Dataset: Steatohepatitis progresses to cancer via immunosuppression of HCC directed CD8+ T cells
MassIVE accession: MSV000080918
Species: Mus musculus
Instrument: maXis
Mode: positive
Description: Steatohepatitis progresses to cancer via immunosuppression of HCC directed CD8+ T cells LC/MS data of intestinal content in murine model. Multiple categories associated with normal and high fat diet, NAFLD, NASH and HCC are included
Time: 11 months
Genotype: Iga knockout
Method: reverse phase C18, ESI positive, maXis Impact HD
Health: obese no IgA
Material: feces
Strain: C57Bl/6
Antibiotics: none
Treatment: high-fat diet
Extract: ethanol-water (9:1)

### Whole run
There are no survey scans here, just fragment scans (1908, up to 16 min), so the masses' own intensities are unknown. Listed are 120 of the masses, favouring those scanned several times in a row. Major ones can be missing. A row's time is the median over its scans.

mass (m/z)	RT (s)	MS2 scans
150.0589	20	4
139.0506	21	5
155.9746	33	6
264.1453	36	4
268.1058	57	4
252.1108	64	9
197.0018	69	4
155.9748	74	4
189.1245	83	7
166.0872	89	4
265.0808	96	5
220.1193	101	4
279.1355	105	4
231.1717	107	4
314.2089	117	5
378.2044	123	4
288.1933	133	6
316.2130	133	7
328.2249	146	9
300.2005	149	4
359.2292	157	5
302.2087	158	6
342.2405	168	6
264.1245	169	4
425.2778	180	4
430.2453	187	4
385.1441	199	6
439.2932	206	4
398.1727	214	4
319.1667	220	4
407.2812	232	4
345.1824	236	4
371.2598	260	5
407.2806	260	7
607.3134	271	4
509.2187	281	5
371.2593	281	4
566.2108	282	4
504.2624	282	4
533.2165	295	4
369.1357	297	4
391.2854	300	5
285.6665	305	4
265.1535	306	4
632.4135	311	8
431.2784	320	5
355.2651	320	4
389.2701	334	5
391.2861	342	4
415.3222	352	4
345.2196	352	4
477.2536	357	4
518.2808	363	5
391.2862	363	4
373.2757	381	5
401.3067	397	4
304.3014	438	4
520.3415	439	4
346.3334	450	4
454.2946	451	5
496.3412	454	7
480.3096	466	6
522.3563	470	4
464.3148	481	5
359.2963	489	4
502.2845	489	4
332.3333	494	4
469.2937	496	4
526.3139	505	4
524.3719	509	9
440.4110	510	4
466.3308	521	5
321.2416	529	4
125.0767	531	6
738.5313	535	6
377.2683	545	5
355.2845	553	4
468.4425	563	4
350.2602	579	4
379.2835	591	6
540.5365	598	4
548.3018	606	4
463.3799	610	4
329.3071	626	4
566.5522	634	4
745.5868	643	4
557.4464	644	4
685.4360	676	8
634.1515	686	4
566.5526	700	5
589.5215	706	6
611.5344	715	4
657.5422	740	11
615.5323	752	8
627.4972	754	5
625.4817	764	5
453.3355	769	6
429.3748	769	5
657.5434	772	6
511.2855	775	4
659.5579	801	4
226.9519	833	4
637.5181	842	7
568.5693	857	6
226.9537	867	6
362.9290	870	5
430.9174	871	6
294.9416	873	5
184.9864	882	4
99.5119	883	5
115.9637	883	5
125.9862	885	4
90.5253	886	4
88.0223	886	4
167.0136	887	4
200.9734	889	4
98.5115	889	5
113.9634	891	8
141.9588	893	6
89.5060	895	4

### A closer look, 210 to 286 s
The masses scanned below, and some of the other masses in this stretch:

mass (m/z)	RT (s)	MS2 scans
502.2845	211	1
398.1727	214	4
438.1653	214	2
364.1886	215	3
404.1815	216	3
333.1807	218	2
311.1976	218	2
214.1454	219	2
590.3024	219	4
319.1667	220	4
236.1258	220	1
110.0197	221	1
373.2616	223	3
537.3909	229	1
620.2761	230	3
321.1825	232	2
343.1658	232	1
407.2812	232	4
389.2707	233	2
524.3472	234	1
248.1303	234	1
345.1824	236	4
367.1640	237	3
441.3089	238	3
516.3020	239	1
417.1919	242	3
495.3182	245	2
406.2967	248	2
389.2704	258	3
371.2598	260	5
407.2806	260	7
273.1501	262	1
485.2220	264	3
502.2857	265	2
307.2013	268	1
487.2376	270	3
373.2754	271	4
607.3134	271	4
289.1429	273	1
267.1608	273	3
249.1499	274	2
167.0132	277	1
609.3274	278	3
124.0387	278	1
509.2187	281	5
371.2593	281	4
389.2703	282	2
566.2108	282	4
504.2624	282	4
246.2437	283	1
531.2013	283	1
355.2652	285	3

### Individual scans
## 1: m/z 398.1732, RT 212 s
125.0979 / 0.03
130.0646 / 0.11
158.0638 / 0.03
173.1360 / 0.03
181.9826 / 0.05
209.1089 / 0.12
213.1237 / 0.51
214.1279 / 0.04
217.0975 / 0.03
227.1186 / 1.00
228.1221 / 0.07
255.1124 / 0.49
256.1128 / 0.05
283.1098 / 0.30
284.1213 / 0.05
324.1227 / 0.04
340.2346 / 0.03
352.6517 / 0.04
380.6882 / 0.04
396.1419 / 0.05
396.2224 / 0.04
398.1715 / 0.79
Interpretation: Likely formula C21H23N3O5 ([M+H]+, ion C21H24N3O5+).
Ranked candidates for C21H23N3O5 [M+H]+:
- O=C(Cc1c[nH]c2ccccc12)C(=O)N1CCCC1C(=O)N1CCCC1C(=O)O (in silico) 0.21
- other 0.79
Assigned peaks:
- m/z 130.0646 C9H8N+
- m/z 209.1089 C14H13N2+ loss of C7H11NO5
- m/z 213.1237 C10H17N2O3+ loss of C11H7NO2
- m/z 227.1186 C14H15N2O+ loss of C7H9NO4
- m/z 255.1124 C15H15N2O2+ loss of C6H9NO3
- m/z 284.1213 C12H18N3O5+ loss of C9H6
- m/z 324.1227 C19H18NO4+ loss of C2H6N2O
- m/z 398.1715 precursor

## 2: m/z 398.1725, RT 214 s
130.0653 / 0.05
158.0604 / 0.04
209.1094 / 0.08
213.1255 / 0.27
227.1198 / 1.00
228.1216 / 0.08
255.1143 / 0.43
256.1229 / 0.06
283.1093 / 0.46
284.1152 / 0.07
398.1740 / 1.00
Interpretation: Likely formula C21H23N3O5 ([M+H]+, ion C21H24N3O5+).
Ranked candidates for C21H23N3O5 [M+H]+:
- O=C(Cc1c[nH]c2ccccc12)C(=O)N1CCCC1C(=O)N1CCCC1C(=O)O (in silico) 0.21
- other 0.79
Assigned peaks:
- m/z 130.0653 C9H8N+
- m/z 209.1094 C14H13N2+ loss of C7H11NO5
- m/z 227.1198 C14H15N2O+ loss of C7H9NO4
- m/z 283.1093 C16H15N2O3+ loss of C5H9NO2
- m/z 398.1740 precursor

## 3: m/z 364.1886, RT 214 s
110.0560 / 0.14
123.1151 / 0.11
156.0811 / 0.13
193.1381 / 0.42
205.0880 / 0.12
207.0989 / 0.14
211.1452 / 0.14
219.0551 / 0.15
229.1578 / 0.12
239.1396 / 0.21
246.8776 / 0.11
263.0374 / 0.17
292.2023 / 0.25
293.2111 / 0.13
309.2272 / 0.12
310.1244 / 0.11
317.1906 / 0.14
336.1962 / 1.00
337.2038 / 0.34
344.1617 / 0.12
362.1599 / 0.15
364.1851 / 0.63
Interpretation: Best ion formula, uncertain: C18H26N3O5+. This scan alone may not settle the call.

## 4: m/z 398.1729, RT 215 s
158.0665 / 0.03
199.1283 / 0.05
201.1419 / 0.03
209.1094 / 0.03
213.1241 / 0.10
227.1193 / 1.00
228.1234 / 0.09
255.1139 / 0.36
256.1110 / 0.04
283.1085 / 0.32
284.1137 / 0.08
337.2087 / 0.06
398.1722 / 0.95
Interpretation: Likely formula C21H23N3O5 ([M+H]+, ion C21H24N3O5+).
Ranked candidates for C21H23N3O5 [M+H]+:
- O=C(Cc1c[nH]c2ccccc12)C(=O)N1CCCC1C(=O)N1CCCC1C(=O)O (in silico) 0.21
- other 0.79
Assigned peaks:
- m/z 213.1241 C10H17N2O3+ loss of C11H7NO2
- m/z 227.1193 C14H15N2O+ loss of C7H9NO4
- m/z 255.1139 C15H15N2O2+ loss of C6H9NO3
- m/z 283.1085 C16H15N2O3+ loss of C5H9NO2
- m/z 398.1722 precursor

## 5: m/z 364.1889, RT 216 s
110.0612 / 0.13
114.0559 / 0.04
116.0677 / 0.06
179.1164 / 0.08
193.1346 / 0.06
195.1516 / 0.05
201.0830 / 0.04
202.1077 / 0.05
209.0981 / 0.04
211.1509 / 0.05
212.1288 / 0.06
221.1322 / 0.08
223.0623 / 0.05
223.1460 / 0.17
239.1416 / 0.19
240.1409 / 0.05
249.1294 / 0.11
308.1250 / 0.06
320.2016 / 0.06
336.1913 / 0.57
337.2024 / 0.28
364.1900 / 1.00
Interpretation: Best ion formula, uncertain: C18H26N3O5+. This scan alone may not settle the call.
Assigned peaks:
- m/z 110.0612 C6H8NO+
- m/z 114.0559 C5H8NO2+
- m/z 179.1164 C10H15N2O+ loss of C8H11NO4
- m/z 193.1346 C11H17N2O+ loss of C7H9NO4
- m/z 202.1077 C9H16NO4+ loss of C9H10N2O
- m/z 209.0981 C15H13O+
- m/z 212.1288 C11H18NO3+ loss of C7H8N2O2
- m/z 221.1322 C17H17+
- m/z 223.0623 C11H11O5+ loss of C7H15N3
- m/z 239.1416 C17H19O+ loss of CH7N3O4
- m/z 308.1250 C14H18N3O5+ loss of C4H8
- m/z 336.1913 C17H26N3O4+ loss of CO
- m/z 364.1900 precursor

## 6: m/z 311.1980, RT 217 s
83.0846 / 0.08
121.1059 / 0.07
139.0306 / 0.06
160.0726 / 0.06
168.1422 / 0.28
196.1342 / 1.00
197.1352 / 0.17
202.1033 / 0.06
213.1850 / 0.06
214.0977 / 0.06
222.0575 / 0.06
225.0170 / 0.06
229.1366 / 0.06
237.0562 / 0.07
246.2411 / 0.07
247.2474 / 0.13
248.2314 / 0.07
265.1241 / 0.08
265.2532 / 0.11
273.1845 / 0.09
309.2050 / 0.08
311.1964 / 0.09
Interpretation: Likely formula C16H26N2O4 ([M+H]+, ion C16H27N2O4+). This scan alone may not settle the call.
Assigned peaks:
- m/z 83.0846 C6H11+
- m/z 196.1342 C11H18NO2+ loss of C5H9NO2
- m/z 213.1850 C13H25O2+ loss of C3H2N2O2
- m/z 311.1964 precursor

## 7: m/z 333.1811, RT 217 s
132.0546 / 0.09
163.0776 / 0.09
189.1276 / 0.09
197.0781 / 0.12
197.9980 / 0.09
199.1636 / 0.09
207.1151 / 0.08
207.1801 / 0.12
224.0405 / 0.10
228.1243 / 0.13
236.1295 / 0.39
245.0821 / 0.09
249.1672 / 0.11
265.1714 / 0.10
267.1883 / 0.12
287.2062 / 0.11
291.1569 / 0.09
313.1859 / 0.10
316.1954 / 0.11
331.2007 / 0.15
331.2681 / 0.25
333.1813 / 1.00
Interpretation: Comes out with scan 6, and the two masses fit one molecule, C16H26N2O4, as [M+H]+ there and [M+Na]+ here. So this ion is probably C16H26N2NaO4+.

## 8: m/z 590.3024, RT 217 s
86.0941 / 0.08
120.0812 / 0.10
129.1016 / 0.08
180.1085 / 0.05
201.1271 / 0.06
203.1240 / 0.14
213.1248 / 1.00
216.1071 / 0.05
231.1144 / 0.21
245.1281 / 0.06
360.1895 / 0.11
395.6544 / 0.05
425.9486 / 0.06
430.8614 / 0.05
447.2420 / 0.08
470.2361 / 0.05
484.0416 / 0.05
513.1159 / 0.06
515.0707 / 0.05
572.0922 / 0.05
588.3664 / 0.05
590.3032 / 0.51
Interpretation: Likely formula C29H43N5O6S ([M+H]+, ion C29H44N5O6S+). This scan alone may not settle the call.
Ranked candidates for C29H43N5O6S [M+H]+:
- CSCCC(NC(=O)C(N)C(C)C)C(=O)NC(Cc1ccccc1)C(=O)N1CCCC1C(=O)N1CCCC1C(=O)O (in silico) 0.18
- other 0.82
Assigned peaks:
- m/z 120.0812 C8H10N+
- m/z 129.1016 C6H13N2O+
- m/z 201.1271 C14H17O+
- m/z 213.1248 C10H17N2O3+
- m/z 245.1281 C14H17N2O2+
- m/z 590.3032 precursor

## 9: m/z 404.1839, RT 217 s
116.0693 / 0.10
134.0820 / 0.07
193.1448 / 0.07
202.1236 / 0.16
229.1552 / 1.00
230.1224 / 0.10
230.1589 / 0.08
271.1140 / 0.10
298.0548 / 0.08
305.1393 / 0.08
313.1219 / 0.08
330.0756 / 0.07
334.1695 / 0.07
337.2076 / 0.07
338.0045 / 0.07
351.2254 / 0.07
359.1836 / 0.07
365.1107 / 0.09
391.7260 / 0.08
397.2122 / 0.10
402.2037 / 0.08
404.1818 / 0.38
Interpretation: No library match. Candidate ion formulas, none certain: C17H30N3O6S+, score 0.33. By mass alone: 116.0693 C5H10NO2+.

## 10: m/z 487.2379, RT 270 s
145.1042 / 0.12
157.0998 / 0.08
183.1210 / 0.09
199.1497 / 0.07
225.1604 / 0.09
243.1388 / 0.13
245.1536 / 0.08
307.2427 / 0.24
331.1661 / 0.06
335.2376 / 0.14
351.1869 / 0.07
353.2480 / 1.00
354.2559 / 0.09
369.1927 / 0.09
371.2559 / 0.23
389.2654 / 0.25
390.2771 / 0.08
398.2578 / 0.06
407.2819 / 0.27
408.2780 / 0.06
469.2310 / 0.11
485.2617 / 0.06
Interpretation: Likely formula C24H38O8S ([M+H]+, ion C24H39O8S+).
Assigned peaks:
- m/z 145.1042 C8H17S+
- m/z 157.0998 C12H13+
- m/z 183.1210 C11H19S+
- m/z 245.1536 C16H21O2+
- m/z 335.2376 C21H35OS+ loss of C3H4O7
- m/z 351.1869 C16H31O6S+ loss of C8H8O2
- m/z 353.2480 C21H37O2S+ loss of C3H2O6
- m/z 389.2654 C24H37O4+ loss of H2O4S
- m/z 407.2819 C24H39O5+ loss of SO3

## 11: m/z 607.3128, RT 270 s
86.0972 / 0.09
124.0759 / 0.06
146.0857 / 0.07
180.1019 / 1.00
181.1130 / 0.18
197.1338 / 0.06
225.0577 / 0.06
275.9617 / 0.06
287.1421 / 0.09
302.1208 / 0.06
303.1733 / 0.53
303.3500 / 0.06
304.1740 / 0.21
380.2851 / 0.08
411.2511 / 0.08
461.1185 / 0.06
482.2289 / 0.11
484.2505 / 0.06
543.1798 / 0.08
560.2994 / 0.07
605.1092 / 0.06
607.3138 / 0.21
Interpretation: Likely formula C33H42N4O7 ([M+H]+, ion C33H43N4O7+). Likely class: Tetrapyrroles and derivatives. This scan alone may not settle the call.
Assigned peaks:
- m/z 86.0972 C5H12N+
- m/z 124.0759 C7H10NO+
- m/z 180.1019 C10H14NO2+
- m/z 197.1338 C15H17+
- m/z 302.1208 C13H20NO7+
- m/z 484.2505 C31H34NO4+ loss of C2H9N3O3
- m/z 607.3138 precursor

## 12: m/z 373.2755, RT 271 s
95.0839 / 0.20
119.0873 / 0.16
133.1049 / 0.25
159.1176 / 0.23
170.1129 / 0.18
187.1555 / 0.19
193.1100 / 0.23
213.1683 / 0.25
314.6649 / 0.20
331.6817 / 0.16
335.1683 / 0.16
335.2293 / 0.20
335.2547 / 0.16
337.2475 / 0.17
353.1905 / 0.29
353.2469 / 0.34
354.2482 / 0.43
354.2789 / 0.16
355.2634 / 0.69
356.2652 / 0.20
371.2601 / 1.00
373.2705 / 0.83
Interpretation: Best ion formula, uncertain: C24H37O3+. Some main peaks are unassigned, so the spectrum may be mixed.

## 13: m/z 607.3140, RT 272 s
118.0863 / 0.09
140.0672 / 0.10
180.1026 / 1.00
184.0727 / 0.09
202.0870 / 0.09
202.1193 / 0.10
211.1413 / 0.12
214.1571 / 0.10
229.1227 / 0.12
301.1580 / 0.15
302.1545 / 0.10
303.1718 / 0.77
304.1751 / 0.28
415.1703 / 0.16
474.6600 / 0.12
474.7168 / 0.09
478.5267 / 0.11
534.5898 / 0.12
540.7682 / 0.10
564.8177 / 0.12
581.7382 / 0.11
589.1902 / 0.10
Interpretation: Likely formula C33H42N4O7 ([M+H]+, ion C33H43N4O7+). Likely class: Tetrapyrroles and derivatives. This scan alone may not settle the call.
Assigned peaks:
- m/z 118.0863 C5H12NO2+
- m/z 180.1026 C10H14NO2+
- m/z 202.0870 C12H12NO2+
- m/z 202.1193 C8H16N3O3+
- m/z 211.1413 C6H19N4O4+
- m/z 229.1227 C15H17O2+
- m/z 301.1580 C22H21O+
- m/z 302.1545 C21H20NO+
- m/z 415.1703 C30H23O2+

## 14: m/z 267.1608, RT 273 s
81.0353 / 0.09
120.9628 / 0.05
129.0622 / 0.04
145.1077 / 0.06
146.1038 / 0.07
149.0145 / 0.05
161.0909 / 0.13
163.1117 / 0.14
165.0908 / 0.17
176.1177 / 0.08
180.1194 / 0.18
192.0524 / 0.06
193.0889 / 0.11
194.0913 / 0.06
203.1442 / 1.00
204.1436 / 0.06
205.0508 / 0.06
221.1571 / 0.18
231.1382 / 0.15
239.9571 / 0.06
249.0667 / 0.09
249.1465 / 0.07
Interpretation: Best ion formula, uncertain: C15H23O4+. This scan alone may not settle the call.
Assigned peaks:
- m/z 163.1117 C11H15O+ loss of C4H8O3
- m/z 165.0908 C10H13O2+ loss of C5H10O2
- m/z 203.1442 C14H19O+ loss of CH2O2 + H2O
- m/z 231.1382 C15H19O2+ loss of 2 H2O
- m/z 249.1465 C15H21O3+ loss of H2O

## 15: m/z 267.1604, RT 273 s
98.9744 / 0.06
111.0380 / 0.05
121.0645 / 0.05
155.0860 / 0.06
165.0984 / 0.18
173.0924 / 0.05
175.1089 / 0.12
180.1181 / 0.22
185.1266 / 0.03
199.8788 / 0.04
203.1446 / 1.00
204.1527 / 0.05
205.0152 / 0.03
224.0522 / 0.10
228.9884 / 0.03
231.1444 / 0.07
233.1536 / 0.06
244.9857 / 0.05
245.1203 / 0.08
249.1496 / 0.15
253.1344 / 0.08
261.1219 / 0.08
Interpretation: Likely formula C15H22O4 ([M+H]+, ion C15H23O4+).
Assigned peaks:
- m/z 121.0645 C8H9O+ loss of C7H14O3
- m/z 155.0860 C12H11+
- m/z 203.1446 C14H19O+ loss of CH2O2 + H2O
- m/z 249.1496 C15H21O3+ loss of H2O

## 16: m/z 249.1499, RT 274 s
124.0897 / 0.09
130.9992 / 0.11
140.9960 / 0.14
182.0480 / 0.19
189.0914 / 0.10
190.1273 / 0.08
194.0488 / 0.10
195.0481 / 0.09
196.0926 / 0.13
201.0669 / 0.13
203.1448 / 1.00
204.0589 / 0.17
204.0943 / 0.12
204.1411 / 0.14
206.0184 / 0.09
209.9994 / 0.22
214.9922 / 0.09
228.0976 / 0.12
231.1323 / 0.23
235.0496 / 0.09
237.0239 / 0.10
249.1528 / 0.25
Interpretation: Best ion formula, uncertain: C15H21O3+. Some main peaks are unassigned, so the spectrum may be mixed.

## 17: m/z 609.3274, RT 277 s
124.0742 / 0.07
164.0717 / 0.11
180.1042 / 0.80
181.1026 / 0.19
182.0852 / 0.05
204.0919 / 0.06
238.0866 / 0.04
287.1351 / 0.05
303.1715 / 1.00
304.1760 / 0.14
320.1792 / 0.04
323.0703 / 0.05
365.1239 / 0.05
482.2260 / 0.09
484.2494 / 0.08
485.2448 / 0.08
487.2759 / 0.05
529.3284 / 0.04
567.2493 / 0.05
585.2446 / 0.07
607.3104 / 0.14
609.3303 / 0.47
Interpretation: Likely formula C33H44N4O7 ([M+H]+, ion C33H45N4O7+). Likely class: Tetrapyrroles and derivatives. This scan alone may not settle the call.
Ranked candidates for C33H44N4O7 [M+H]+:
- CCC1=C(C)C(Cc2[nH]c(Cc3[nH]c(CC4NC(=O)C(C)=C4CCO)c(C)c3CCC(=O)O)c(CCC(=O)O)c2C)NC1=O 0.22
- CC=C1C(=O)NC(Cc2[nH]c(Cc3[nH]c(=CC4NC(=O)C(C)C4CC)c(=CO)c3CCC(=O)O)c(CCC(=O)O)c2C)C1C 0.03
- CCC1C(=O)NC(Cc2[nH]c(Cc3[nH]c(C=C4NC(=O)C(C)C4CC)c(C)c3CCC(=O)O)c(CCC(=O)O)c2C)C1=CO 0.03
- other 0.72
Assigned peaks:
- m/z 164.0717 C9H10NO2+
- m/z 181.1026 C14H13+
- m/z 238.0866 C15H12NO2+
- m/z 287.1351 C11H19N4O5+
- m/z 320.1792 C13H26N3O6+
- m/z 365.1239 C19H17N4O4+
- m/z 482.2260 C26H32N3O6+ loss of C7H13NO
- m/z 484.2494 C31H34NO4+
- m/z 485.2448 C30H33N2O4+
- m/z 487.2759 C27H39N2O6+ loss of C6H6N2O
- m/z 609.3303 precursor

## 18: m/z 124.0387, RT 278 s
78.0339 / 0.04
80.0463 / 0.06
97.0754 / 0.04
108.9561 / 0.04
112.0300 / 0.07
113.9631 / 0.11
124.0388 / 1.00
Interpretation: Ion formula C6H6NO2+; adduct and structure open. This scan alone may not settle the call.

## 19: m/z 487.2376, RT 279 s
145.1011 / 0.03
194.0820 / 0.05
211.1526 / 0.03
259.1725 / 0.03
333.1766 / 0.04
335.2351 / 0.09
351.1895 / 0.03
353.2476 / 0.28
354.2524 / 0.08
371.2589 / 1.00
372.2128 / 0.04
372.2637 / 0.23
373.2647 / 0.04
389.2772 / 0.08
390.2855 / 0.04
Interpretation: Likely formula C24H38O8S ([M+H]+, ion C24H39O8S+). Likely class: Steroids and steroid derivatives.
Ranked candidates for C24H38O8S [M+H]+:
- CC(CCC(=O)O)C1CCC2C3C(OS(=O)(=O)O)CC4CC(=O)CCC4(C)C3CC(O)C12C 0.31
- CC(CCC(=O)O)C1CCC2C3C(O)CC4CC(=O)CCC4(C)C3CC(OS(=O)(=O)O)C12C (in silico) 0.04
- CC(CCC(=O)O)C1CCC2C3C(O)C=C4CC(OS(=O)(=O)O)CCC4(C)C3CC(O)C12C (in silico) 0.03
- other 0.62
Assigned peaks:
- m/z 353.2476 C21H37O2S+ loss of C3H2O6
- m/z 371.2589 C21H39O3S+ loss of C3O5

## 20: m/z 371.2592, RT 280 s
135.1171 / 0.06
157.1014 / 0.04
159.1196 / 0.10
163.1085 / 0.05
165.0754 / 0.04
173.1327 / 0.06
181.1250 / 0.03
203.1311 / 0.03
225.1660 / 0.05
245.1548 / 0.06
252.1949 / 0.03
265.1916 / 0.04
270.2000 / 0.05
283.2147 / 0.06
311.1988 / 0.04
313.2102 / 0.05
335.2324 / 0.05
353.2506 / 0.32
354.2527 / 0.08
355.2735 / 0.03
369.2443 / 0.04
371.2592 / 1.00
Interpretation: Best ion formula, uncertain: C24H35O3+.
Assigned peaks:
- m/z 135.1171 C10H15+
- m/z 157.1014 C12H13+
- m/z 173.1327 C13H17+ loss of C11H18O3
- m/z 225.1660 C17H21+ loss of C7H14O3
- m/z 245.1548 C16H21O2+ loss of C8H14O
- m/z 311.1988 C21H27O2+ loss of C3H8O
- m/z 353.2506 C24H33O2+ loss of H2O
- m/z 371.2592 precursor

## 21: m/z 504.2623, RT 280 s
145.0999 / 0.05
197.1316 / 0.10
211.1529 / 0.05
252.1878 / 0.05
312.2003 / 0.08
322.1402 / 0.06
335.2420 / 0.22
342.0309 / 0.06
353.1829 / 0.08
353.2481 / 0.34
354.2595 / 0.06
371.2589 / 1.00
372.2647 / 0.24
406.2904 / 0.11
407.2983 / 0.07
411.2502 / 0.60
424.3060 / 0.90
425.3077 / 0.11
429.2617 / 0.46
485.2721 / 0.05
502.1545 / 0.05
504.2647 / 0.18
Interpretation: Best ion formula, uncertain: C24H42NO8S+. This scan alone may not settle the call.
Assigned peaks:
- m/z 145.0999 C11H13+
- m/z 197.1316 C15H17+
- m/z 211.1529 C13H23S+
- m/z 353.2481 C21H37O2S+ loss of C3H5NO6
- m/z 371.2589 C21H39O3S+ loss of C3H3NO5
- m/z 424.3060 C24H42NO5+ loss of SO3
- m/z 504.2647 precursor

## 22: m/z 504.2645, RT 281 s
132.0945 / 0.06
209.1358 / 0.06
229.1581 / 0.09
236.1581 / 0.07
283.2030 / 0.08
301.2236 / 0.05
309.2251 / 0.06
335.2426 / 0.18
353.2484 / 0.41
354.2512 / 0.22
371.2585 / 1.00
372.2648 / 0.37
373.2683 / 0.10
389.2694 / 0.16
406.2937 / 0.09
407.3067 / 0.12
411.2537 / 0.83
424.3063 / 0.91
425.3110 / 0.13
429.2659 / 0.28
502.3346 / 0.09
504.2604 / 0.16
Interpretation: Best ion formula, uncertain: C24H42NO8S+. This scan alone may not settle the call.
Assigned peaks:
- m/z 209.1358 C13H21S+
- m/z 229.1581 C16H21O+
- m/z 353.2484 C21H37O2S+ loss of C3H5NO6
- m/z 354.2512 C16H36NO7+ loss of C8H6OS
- m/z 371.2585 C21H39O3S+ loss of C3H3NO5
- m/z 389.2694 C21H41O4S+ loss of C3HNO4
- m/z 406.2937 C24H40NO4+ loss of H2O4S
- m/z 411.2537 C23H39O4S+ loss of CH3NO4
- m/z 424.3063 C24H42NO5+ loss of SO3
- m/z 429.2659 C23H41O5S+ loss of CHNO3
- m/z 504.2604 precursor

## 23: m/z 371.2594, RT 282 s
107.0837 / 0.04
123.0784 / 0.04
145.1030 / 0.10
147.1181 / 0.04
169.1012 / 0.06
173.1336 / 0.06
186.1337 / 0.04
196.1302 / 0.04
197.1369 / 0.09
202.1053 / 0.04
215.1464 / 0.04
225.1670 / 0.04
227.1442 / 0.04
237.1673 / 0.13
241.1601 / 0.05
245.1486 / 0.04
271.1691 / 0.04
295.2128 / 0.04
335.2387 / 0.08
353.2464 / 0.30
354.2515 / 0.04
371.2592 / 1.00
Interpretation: Best ion formula, uncertain: C24H35O3+.
Assigned peaks:
- m/z 107.0837 C8H11+
- m/z 147.1181 C11H15+
- m/z 169.1012 C13H13+
- m/z 173.1336 C13H17+ loss of C11H18O3
- m/z 227.1442 C16H19O+ loss of C8H16O2
- m/z 241.1601 C17H21O+ loss of C7H14O2
- m/z 271.1691 C18H23O2+ loss of C6H12O
- m/z 335.2387 C24H31O+ loss of 2 H2O
- m/z 353.2464 C24H33O2+ loss of H2O
- m/z 371.2592 precursor

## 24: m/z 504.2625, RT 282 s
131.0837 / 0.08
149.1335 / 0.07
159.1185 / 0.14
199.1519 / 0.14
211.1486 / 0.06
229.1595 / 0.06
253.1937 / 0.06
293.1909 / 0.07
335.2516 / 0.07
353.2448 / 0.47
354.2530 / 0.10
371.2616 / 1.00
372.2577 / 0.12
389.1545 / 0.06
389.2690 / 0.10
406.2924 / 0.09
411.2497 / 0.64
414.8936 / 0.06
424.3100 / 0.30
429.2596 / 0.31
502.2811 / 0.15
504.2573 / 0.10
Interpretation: Best ion formula, uncertain: C24H42NO8S+. This scan alone may not settle the call.
Assigned peaks:
- m/z 131.0837 C10H11+
- m/z 149.1335 C11H17+
- m/z 199.1519 C12H23S+
- m/z 211.1486 C16H19+
- m/z 253.1937 C19H25+
- m/z 371.2616 C21H39O3S+ loss of C3H3NO5
- m/z 372.2577 C20H38NO3S+ loss of C4H4O5
- m/z 389.2690 C21H41O4S+ loss of C3HNO4
- m/z 424.3100 C24H42NO5+ loss of SO3
- m/z 504.2573 precursor

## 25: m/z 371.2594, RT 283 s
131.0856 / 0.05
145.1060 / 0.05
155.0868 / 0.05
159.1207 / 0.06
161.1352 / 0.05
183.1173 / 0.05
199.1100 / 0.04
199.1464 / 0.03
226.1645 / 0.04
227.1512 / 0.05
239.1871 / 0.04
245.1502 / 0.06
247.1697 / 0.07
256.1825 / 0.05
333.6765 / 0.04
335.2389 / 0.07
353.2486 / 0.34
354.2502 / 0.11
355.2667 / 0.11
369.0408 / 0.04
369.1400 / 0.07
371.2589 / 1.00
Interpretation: Best ion formula, uncertain: C24H35O3+.
Assigned peaks:
- m/z 131.0856 C10H11+
- m/z 155.0868 C12H11+
- m/z 183.1173 C14H15+ loss of C10H20O3
- m/z 199.1100 C14H15O+ loss of C10H20O2
- m/z 199.1464 C15H19+ loss of C9H16O3
- m/z 247.1697 C16H23O2+ loss of C8H12O
- m/z 335.2389 C24H31O+ loss of 2 H2O
- m/z 353.2486 C24H33O2+ loss of H2O
- m/z 371.2589 precursor

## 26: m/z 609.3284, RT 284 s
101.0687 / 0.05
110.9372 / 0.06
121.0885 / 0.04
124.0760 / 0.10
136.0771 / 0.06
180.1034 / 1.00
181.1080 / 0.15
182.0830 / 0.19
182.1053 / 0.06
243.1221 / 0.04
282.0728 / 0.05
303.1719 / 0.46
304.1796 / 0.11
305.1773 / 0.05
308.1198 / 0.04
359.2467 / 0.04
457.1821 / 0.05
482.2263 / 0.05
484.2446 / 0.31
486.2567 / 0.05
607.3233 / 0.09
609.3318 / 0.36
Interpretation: Best ion formula, uncertain: C33H45N4O7+. This scan alone may not settle the call.
Assigned peaks:
- m/z 124.0760 C7H10NO+
- m/z 136.0771 C8H10NO+
- m/z 180.1034 C10H14NO2+
- m/z 282.0728 C11H12N3O6+
- m/z 304.1796 C20H22N3+
- m/z 308.1198 C21H14N3+
- m/z 482.2263 C26H32N3O6+ loss of C7H13NO
- m/z 486.2567 C26H36N3O6+ loss of C7H9NO
- m/z 609.3318 precursor

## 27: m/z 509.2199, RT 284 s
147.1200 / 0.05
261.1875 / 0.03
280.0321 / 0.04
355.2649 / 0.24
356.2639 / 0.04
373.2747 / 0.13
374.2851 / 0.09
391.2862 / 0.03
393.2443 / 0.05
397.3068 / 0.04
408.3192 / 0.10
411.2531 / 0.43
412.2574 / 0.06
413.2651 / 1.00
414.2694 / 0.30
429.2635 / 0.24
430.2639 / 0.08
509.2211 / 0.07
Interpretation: Best ion formula, uncertain: C24H38NaO8S+. Likely class: Steroids and steroid derivatives.
Ranked candidates for C24H38O8S [M+Na]+:
- CC(CCC(=O)O)C1CCC2C3C(OS(=O)(=O)O)CC4CC(=O)CCC4(C)C3CC(O)C12C 0.35
- other 0.65
Assigned peaks:
- m/z 147.1200 C8H19S+
- m/z 373.2747 C22H38NaO3+ loss of C2O5S
- m/z 411.2531 C24H36NaO4+ loss of H2O4S
- m/z 413.2651 C24H38NaO4+ loss of O4S
- m/z 429.2635 C24H38NaO5+ loss of SO3
- m/z 509.2211 precursor

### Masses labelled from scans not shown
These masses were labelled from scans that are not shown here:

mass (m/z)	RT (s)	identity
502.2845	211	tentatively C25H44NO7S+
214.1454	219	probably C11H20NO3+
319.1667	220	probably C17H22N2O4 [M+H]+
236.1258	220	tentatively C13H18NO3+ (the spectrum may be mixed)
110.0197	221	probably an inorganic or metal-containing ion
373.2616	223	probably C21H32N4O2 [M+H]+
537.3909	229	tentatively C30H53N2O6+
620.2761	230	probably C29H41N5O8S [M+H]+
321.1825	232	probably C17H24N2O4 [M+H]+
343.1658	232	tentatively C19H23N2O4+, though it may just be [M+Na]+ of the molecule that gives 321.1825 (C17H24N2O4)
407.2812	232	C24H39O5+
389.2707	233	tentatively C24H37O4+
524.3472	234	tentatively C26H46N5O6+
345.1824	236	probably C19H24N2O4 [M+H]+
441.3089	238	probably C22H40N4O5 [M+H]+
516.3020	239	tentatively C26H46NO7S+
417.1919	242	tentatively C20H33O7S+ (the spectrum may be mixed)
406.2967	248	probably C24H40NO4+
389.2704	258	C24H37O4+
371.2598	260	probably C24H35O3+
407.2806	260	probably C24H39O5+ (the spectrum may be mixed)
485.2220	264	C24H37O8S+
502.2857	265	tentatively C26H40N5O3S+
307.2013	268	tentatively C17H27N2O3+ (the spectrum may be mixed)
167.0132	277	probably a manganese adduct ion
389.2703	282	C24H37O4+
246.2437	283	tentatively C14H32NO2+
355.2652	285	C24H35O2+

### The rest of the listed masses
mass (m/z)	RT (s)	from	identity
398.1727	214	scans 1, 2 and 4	probably C21H23N3O5 [M+H]+
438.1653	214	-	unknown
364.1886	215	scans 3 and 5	tentatively C18H26N3O5+
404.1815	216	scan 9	unknown
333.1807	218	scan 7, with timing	probably [M+Na]+ of the molecule that gives 311.1976 (C16H26N2O4)
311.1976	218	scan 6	probably C16H26N2O4 [M+H]+
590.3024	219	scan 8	probably C29H43N5O6S [M+H]+
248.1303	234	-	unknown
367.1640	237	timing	probably [M+Na]+ of the molecule that gives 345.1824 (C19H24N2O4)
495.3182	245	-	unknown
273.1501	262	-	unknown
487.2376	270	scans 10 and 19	probably C24H38O8S [M+H]+
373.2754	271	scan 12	tentatively C24H37O3+ (the spectrum may be mixed)
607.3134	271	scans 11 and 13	probably C33H42N4O7 [M+H]+
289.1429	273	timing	probably [M+Na]+ of the molecule that gives 267.1608 (C15H22O4)
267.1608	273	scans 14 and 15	probably C15H22O4 [M+H]+
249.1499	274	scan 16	tentatively C15H21O3+ (the spectrum may be mixed)
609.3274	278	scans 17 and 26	probably C33H44N4O7 [M+H]+
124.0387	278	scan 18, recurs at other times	probably C6H6NO2+ (perhaps background, or a peak's tail)
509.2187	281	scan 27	tentatively C24H38NaO8S+
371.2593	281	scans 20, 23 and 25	tentatively C24H35O3+
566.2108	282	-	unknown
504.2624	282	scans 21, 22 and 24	tentatively C24H42NO8S+
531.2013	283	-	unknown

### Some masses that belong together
- At 218 s, 2 masses probably come from one molecule, C16H26N2O4: 311.1976 [M+H]+ and 333.1807 [M+Na]+.
- At 236 s, 2 masses probably come from one molecule, C19H24N2O4: 345.1824 [M+H]+ and 367.1640 [M+Na]+.
- At 273 s, 2 masses probably come from one molecule, C15H22O4: 267.1608 [M+H]+ and 289.1429 [M+Na]+.